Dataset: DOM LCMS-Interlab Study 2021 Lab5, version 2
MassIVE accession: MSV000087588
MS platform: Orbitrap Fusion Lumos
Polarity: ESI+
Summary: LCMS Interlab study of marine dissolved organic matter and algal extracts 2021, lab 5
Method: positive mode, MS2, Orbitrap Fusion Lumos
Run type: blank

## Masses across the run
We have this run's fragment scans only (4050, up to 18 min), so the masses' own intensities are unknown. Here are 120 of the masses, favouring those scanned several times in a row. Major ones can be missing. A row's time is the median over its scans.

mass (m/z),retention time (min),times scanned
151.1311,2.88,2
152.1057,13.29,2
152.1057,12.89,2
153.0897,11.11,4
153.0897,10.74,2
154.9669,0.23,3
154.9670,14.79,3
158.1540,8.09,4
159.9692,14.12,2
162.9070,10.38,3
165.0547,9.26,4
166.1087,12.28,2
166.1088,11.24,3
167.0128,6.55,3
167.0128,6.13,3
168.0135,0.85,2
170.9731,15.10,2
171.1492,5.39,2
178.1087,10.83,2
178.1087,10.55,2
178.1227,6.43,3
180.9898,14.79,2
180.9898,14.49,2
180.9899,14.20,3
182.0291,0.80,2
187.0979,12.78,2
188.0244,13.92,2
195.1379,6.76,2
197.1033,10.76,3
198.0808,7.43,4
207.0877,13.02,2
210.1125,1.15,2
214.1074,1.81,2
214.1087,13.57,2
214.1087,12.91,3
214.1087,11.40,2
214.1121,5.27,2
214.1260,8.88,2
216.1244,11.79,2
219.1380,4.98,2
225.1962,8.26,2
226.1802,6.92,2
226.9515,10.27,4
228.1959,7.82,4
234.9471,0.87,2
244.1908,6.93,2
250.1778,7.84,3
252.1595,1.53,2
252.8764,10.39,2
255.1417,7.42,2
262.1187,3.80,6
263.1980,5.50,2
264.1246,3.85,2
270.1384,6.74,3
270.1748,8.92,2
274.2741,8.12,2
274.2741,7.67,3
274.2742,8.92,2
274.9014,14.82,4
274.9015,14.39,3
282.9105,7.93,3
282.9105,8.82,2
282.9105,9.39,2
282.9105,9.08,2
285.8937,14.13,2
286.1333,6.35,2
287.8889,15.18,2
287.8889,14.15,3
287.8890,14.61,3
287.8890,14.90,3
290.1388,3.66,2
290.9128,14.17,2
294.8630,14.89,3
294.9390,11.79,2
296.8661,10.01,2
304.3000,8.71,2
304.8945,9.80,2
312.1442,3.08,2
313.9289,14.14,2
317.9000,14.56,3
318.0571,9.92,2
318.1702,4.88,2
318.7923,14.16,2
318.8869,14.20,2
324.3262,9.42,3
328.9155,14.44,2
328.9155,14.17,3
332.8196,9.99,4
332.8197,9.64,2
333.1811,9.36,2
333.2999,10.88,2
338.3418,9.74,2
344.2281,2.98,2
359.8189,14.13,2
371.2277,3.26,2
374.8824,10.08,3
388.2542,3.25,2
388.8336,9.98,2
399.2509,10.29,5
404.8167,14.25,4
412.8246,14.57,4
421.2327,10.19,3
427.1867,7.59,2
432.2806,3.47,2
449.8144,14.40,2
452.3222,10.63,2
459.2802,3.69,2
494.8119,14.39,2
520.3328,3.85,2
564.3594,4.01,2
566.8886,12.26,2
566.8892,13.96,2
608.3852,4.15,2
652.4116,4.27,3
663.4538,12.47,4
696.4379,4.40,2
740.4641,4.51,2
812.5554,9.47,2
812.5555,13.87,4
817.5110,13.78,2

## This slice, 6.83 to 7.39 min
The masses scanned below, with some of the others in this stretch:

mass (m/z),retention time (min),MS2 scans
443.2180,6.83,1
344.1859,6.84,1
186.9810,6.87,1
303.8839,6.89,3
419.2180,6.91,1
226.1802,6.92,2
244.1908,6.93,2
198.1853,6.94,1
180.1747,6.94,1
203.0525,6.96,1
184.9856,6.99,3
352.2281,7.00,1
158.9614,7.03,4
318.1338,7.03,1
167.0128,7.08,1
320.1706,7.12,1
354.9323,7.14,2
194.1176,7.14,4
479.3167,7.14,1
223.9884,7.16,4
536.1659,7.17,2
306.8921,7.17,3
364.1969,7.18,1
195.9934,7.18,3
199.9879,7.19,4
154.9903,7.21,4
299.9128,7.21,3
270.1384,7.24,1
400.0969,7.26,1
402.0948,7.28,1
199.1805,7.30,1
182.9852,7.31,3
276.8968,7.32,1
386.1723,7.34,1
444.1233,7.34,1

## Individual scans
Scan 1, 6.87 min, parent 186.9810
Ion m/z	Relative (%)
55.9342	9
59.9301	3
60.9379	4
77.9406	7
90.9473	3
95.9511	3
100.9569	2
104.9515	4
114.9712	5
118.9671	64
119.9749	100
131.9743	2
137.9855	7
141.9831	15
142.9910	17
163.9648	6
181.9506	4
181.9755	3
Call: Likely inorganic or metal-containing ion. (p = 0.80)

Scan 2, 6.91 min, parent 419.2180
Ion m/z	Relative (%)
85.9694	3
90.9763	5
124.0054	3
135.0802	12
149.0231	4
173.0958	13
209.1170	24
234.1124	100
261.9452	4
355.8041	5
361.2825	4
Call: Ion C22H31N2O6+, likely [M+NH4]+ of C22H27NO6; structure open. (p = 0.96). Class: Benzene and substituted derivatives.
Peak assignments:
234.1124 C13H16NO3+
209.1170 C12H17O3+
173.0958 C12H13O+
149.0231 C8H5O3+
135.0802 C9H11O+
Chance of each structure for C22H27NO6 [M+NH4]+:
CC(C)(c1ccc(OCC(O)CO)cc1)c1ccc(OCC2CNC(=O)O2)cc1 (in silico): 19%
none of these: 81%

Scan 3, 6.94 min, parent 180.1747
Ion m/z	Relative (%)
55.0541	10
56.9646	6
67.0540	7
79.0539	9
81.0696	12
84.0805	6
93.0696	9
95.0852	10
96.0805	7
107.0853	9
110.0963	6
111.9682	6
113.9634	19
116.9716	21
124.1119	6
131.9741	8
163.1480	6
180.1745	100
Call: Ion formula C12H22N+; adduct and structure open. Possibly formed in the source. (p = 0.99).
Peak assignments:
180.1745 precursor
163.1480 C12H19+ (loss of NH3)
124.1119 C8H14N+ (loss of C4H8)
110.0963 C7H12N+ (loss of C5H10)
107.0853 C8H11+ (loss of C4H11N)
96.0805 C6H10N+ (loss of C6H12)
95.0852 C7H11+ (loss of C5H11N)
93.0696 C7H9+ (loss of C5H13N)
84.0805 C5H10N+ (loss of C7H12)
81.0696 C6H9+ (loss of C6H13N)
79.0539 C6H7+
67.0540 C5H7+
55.0541 C4H7+

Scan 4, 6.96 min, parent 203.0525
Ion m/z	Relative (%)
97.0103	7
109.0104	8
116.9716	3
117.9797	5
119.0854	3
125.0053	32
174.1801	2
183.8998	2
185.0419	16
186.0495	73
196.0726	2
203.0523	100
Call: Tentatively Diphenylsulfoxide, [O-][S+](c1ccccc1)c1ccccc1 (C12H10OS, [M+H]+). (p = 0.65). Class: Benzene and substituted derivatives.
Peak assignments:
203.0523 precursor
186.0495 C12H10S+•
185.0419 C12H9S+ (loss of H2O)
125.0053 C6H5OS+ (loss of C6H6)
109.0104 C6H5S+ (loss of C6H6O)
97.0103 C5H5S+
Chance of each structure for C12H10OS [M+H]+:
Diphenylsulfoxide, [O-][S+](c1ccccc1)c1ccccc1: 65%
none of these: 35%

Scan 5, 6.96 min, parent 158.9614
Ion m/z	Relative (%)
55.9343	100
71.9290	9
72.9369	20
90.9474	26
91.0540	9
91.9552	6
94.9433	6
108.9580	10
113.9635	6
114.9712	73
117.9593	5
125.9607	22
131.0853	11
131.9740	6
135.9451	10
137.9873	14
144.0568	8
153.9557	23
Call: Likely salt cluster ion. (p = 0.80)

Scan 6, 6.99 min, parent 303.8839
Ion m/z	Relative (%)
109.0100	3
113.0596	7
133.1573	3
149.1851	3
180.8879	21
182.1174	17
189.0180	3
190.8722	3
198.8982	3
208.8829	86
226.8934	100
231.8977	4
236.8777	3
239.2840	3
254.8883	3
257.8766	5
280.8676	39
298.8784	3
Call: Likely inorganic or metal-containing ion. (p = 0.80)

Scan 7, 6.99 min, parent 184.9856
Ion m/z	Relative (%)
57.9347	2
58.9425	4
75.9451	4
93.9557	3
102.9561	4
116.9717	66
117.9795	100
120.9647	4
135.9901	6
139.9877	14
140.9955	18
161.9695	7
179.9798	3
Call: Likely inorganic or metal-containing ion. (p = 0.80)

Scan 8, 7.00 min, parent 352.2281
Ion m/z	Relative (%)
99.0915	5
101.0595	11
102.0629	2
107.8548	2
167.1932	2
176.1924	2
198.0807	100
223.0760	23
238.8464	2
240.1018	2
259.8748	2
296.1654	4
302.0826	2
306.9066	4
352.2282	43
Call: Small ions: 101.0595 C5H9O2+, 99.0915 C5H11N2+.

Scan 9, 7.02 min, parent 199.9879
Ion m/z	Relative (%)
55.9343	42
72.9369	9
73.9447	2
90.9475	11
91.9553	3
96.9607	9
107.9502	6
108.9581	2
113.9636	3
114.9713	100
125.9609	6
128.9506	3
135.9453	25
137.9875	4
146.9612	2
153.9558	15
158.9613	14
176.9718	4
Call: Likely inorganic or metal-containing ion. (p = 0.80)

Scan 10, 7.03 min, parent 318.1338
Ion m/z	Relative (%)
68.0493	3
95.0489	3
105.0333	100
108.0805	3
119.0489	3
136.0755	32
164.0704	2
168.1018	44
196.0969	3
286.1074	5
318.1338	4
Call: Ion C17H20NO5+, likely [M+H]+ of C17H19NO5; structure open. (p = 0.98).
Peak assignments:
318.1338 precursor
286.1074 C16H16NO4+ (loss of CH4O)
168.1018 C9H14NO2+
136.0755 C8H10NO+
105.0333 C7H5O+
Chance of each structure for C17H19NO5 [M+H]+:
COC(=O)C1C(OC(=O)c2ccccc2)CC2CCC1N2C=O: 42%
none of these: 58%

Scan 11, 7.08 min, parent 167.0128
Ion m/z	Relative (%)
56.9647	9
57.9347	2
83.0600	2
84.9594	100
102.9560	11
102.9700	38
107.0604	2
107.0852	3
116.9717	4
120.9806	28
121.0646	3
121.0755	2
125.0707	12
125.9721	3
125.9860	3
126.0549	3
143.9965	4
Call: Likely inorganic or metal-containing ion. (p = 0.80)

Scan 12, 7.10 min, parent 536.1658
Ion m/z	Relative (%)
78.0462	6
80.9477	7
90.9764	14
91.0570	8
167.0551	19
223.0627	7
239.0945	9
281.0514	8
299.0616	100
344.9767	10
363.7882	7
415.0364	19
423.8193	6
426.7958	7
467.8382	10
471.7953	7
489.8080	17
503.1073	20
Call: Likely siloxane background ion. (p = 0.95)

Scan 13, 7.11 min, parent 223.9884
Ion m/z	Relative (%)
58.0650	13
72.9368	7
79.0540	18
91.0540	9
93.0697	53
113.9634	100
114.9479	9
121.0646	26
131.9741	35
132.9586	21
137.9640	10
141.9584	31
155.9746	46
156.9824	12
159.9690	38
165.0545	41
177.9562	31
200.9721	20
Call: Likely inorganic or metal-containing ion. (p = 0.80)

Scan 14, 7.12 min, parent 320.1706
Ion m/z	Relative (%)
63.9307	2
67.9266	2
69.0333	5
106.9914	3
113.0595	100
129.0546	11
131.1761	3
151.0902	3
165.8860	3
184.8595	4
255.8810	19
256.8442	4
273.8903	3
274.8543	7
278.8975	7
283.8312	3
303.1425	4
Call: Candidate ion formulas, none certain: C14H26NO7+ 0.75. Under C14H26NO7+: fragment formulas: 303.1425 C14H23O7+, 129.0546 C6H9O3+, 113.0595 C6H9O2+, 69.0333 C4H5O+.

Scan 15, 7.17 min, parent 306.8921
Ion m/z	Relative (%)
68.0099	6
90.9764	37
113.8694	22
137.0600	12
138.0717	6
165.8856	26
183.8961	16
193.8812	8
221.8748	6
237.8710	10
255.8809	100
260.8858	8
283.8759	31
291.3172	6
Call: Likely inorganic or metal-containing ion. (p = 0.80)

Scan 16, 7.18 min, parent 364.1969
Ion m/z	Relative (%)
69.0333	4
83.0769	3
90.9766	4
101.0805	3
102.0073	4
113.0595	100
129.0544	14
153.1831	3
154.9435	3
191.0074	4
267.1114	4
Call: Ion formula probably C16H30NO8+. (p = 0.78).
Peak assignments:
129.0544 C6H9O3+
113.0595 C6H9O2+
Chance of each structure for C16H26O8 [M+NH4]+:
C=C(C)C(=O)OCCOCCOCCOC(=O)CCCCC(=O)O: 16%
C=C(C)C(=O)OCCOCCOCCOCCOOC(=O)C(=C)C: 7%
C=C(C)C(=O)OCCOCCOCCOCCOC(=O)CC(C)=O: 3%
C=C(C)OCOCCOC(=O)CCOCOCCOC(=O)C(=C)C: 3%
none of these: 71%

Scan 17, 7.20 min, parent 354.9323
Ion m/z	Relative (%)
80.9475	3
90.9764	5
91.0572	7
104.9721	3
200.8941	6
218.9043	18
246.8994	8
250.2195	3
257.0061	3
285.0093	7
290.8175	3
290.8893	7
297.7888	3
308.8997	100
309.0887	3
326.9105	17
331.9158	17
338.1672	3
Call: Likely inorganic or metal-containing ion. (p = 0.80)

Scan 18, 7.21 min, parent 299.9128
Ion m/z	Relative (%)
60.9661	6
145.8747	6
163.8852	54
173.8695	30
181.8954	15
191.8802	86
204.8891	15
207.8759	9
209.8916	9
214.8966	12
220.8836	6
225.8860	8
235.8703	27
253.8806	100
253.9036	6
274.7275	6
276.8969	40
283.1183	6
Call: Likely inorganic or metal-containing ion. (p = 0.80)

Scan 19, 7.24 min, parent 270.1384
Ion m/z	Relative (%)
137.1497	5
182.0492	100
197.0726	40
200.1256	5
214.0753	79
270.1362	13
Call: Precursor loses C4H8 to 214.0753.

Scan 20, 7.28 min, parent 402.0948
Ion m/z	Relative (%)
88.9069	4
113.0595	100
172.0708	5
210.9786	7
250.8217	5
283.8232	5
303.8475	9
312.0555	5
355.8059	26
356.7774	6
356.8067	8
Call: Small ions: 113.0595 C6H9O2+. Candidate ion formulas, none certain: C16H21NO9P+ 0.16.

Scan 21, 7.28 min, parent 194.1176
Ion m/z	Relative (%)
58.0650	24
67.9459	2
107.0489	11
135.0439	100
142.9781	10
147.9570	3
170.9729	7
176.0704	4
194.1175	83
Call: Ion C11H16NO2+, likely [M]+ of C11H16NO2; structure open. (p = 0.86).
Peak assignments:
194.1175 precursor
135.0439 C8H7O2+ (loss of C3H9N)
107.0489 C7H7O+ (loss of C4H9NO)
58.0650 C3H8N+
Chance of each structure for C11H16NO2 [M]+:
(4-carboxyphenyl)methyl-trimethylazanium, C[N+](C)(C)Cc1ccc(C(=O)O)cc1: 57%
(3-carboxyphenyl)methyl-trimethylazanium, C[N+](C)(C)Cc1cccc(C(=O)O)c1: 6%
none of these: 37%

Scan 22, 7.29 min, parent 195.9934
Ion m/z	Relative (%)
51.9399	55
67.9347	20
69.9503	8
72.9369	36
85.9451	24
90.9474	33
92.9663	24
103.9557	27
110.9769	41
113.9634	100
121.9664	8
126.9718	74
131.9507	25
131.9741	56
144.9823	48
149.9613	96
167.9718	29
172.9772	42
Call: Likely inorganic or metal-containing ion. (p = 0.80)

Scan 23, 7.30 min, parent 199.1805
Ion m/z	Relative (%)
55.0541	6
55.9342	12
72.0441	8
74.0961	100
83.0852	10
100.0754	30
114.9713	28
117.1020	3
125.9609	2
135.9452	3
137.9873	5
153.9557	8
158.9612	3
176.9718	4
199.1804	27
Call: Ion C11H23N2O+, likely [M+H]+ of C11H22N2O; structure open. A better scan would help confirm this. (p = 0.91).
Peak assignments:
199.1804 precursor
100.0754 C5H10NO+ (loss of C6H13N)
83.0852 C6H11+
74.0961 C4H12N+
72.0441 C3H6NO+
55.0541 C4H7+
Chance of each structure for C11H22N2O [M+H]+:
3-cyclohexyl-1,1-diethylurea, CCN(CC)C(=O)NC1CCCCC1: 10%
none of these: 90%

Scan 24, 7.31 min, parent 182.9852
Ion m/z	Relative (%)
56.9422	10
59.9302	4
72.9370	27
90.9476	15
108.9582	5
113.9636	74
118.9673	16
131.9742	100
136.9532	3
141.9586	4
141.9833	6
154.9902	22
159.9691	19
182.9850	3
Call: Likely inorganic or metal-containing ion. (p = 0.80)

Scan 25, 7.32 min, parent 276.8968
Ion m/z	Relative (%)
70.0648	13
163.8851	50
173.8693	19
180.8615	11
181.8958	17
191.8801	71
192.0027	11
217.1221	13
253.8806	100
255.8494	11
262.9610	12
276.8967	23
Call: Likely inorganic or metal-containing ion. (p = 0.80)

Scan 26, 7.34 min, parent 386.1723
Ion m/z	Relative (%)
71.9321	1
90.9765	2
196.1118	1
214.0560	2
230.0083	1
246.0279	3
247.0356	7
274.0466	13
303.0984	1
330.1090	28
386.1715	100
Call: Ion formula probably C21H28N3S2+. (p = 0.59).
Peak assignments:
386.1715 precursor
330.1090 C17H20N3S2+ (loss of C4H8)
303.0984 C16H19N2S2+ (loss of C5H9N)
274.0466 C13H12N3S2+
247.0356 C12H11N2S2+
246.0279 C12H10N2S2+•
196.1118 C14H14N+

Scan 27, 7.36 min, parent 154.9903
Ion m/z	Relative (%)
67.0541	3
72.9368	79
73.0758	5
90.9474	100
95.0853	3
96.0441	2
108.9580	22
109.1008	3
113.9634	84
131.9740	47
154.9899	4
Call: Likely inorganic or metal-containing ion. (p = 0.80)

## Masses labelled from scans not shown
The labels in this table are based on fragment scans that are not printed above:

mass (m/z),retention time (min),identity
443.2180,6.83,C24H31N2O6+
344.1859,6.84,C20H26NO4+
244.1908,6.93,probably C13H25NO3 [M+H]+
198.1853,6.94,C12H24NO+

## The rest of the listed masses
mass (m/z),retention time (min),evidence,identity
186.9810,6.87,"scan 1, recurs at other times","probably an inorganic or metal-containing ion (perhaps background, or a peak's tail)"
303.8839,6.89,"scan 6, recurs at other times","probably an inorganic or metal-containing ion (perhaps background, or a peak's tail)"
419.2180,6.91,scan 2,probably C22H27NO6 [M+NH4]+
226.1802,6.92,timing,probably [M+H-H2O]+ of the molecule that gives 244.1908 (C13H25NO3)
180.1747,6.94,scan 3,C12H22N+
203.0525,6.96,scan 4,"tentatively Diphenylsulfoxide, C12H10OS [M+H]+, usually a lab contaminant"
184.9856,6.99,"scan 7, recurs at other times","probably an inorganic or metal-containing ion (perhaps background, or a peak's tail)"
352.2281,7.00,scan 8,no label
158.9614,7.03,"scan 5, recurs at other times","probably a salt cluster ion (perhaps background, or a peak's tail)"
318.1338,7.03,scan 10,probably C17H19NO5 [M+H]+
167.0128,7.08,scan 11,probably an inorganic or metal-containing ion
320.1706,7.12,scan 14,no label
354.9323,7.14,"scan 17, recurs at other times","probably an inorganic or metal-containing ion (perhaps background, or a peak's tail)"
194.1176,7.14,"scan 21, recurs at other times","probably C11H16NO2 [M]+ (perhaps background, or a peak's tail)"
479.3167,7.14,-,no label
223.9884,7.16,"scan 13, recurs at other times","probably an inorganic or metal-containing ion (perhaps background, or a peak's tail)"
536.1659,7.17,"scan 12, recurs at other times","probably a siloxane background ion (perhaps background, or a peak's tail)"
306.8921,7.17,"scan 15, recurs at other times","probably an inorganic or metal-containing ion (perhaps background, or a peak's tail)"
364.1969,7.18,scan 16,tentatively C16H30NO8+
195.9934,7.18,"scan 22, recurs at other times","probably an inorganic or metal-containing ion (perhaps background, or a peak's tail)"
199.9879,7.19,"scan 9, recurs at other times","probably an inorganic or metal-containing ion (perhaps background, or a peak's tail)"
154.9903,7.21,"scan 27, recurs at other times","probably an inorganic or metal-containing ion (perhaps background, or a peak's tail)"
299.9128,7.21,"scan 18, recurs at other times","probably an inorganic or metal-containing ion (perhaps background, or a peak's tail)"
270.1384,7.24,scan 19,no label
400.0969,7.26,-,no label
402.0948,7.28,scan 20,no label
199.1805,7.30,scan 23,probably C11H22N2O [M+H]+
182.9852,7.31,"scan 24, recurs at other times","probably an inorganic or metal-containing ion (perhaps background, or a peak's tail)"
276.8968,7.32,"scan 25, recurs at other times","probably an inorganic or metal-containing ion (perhaps background, or a peak's tail)"
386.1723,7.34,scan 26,tentatively C21H28N3S2+
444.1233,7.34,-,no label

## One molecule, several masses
- At 6.93 min, 2 masses probably come from one molecule, C13H25NO3: 244.1908 [M+H]+ and 226.1802 [M+H-H2O]+.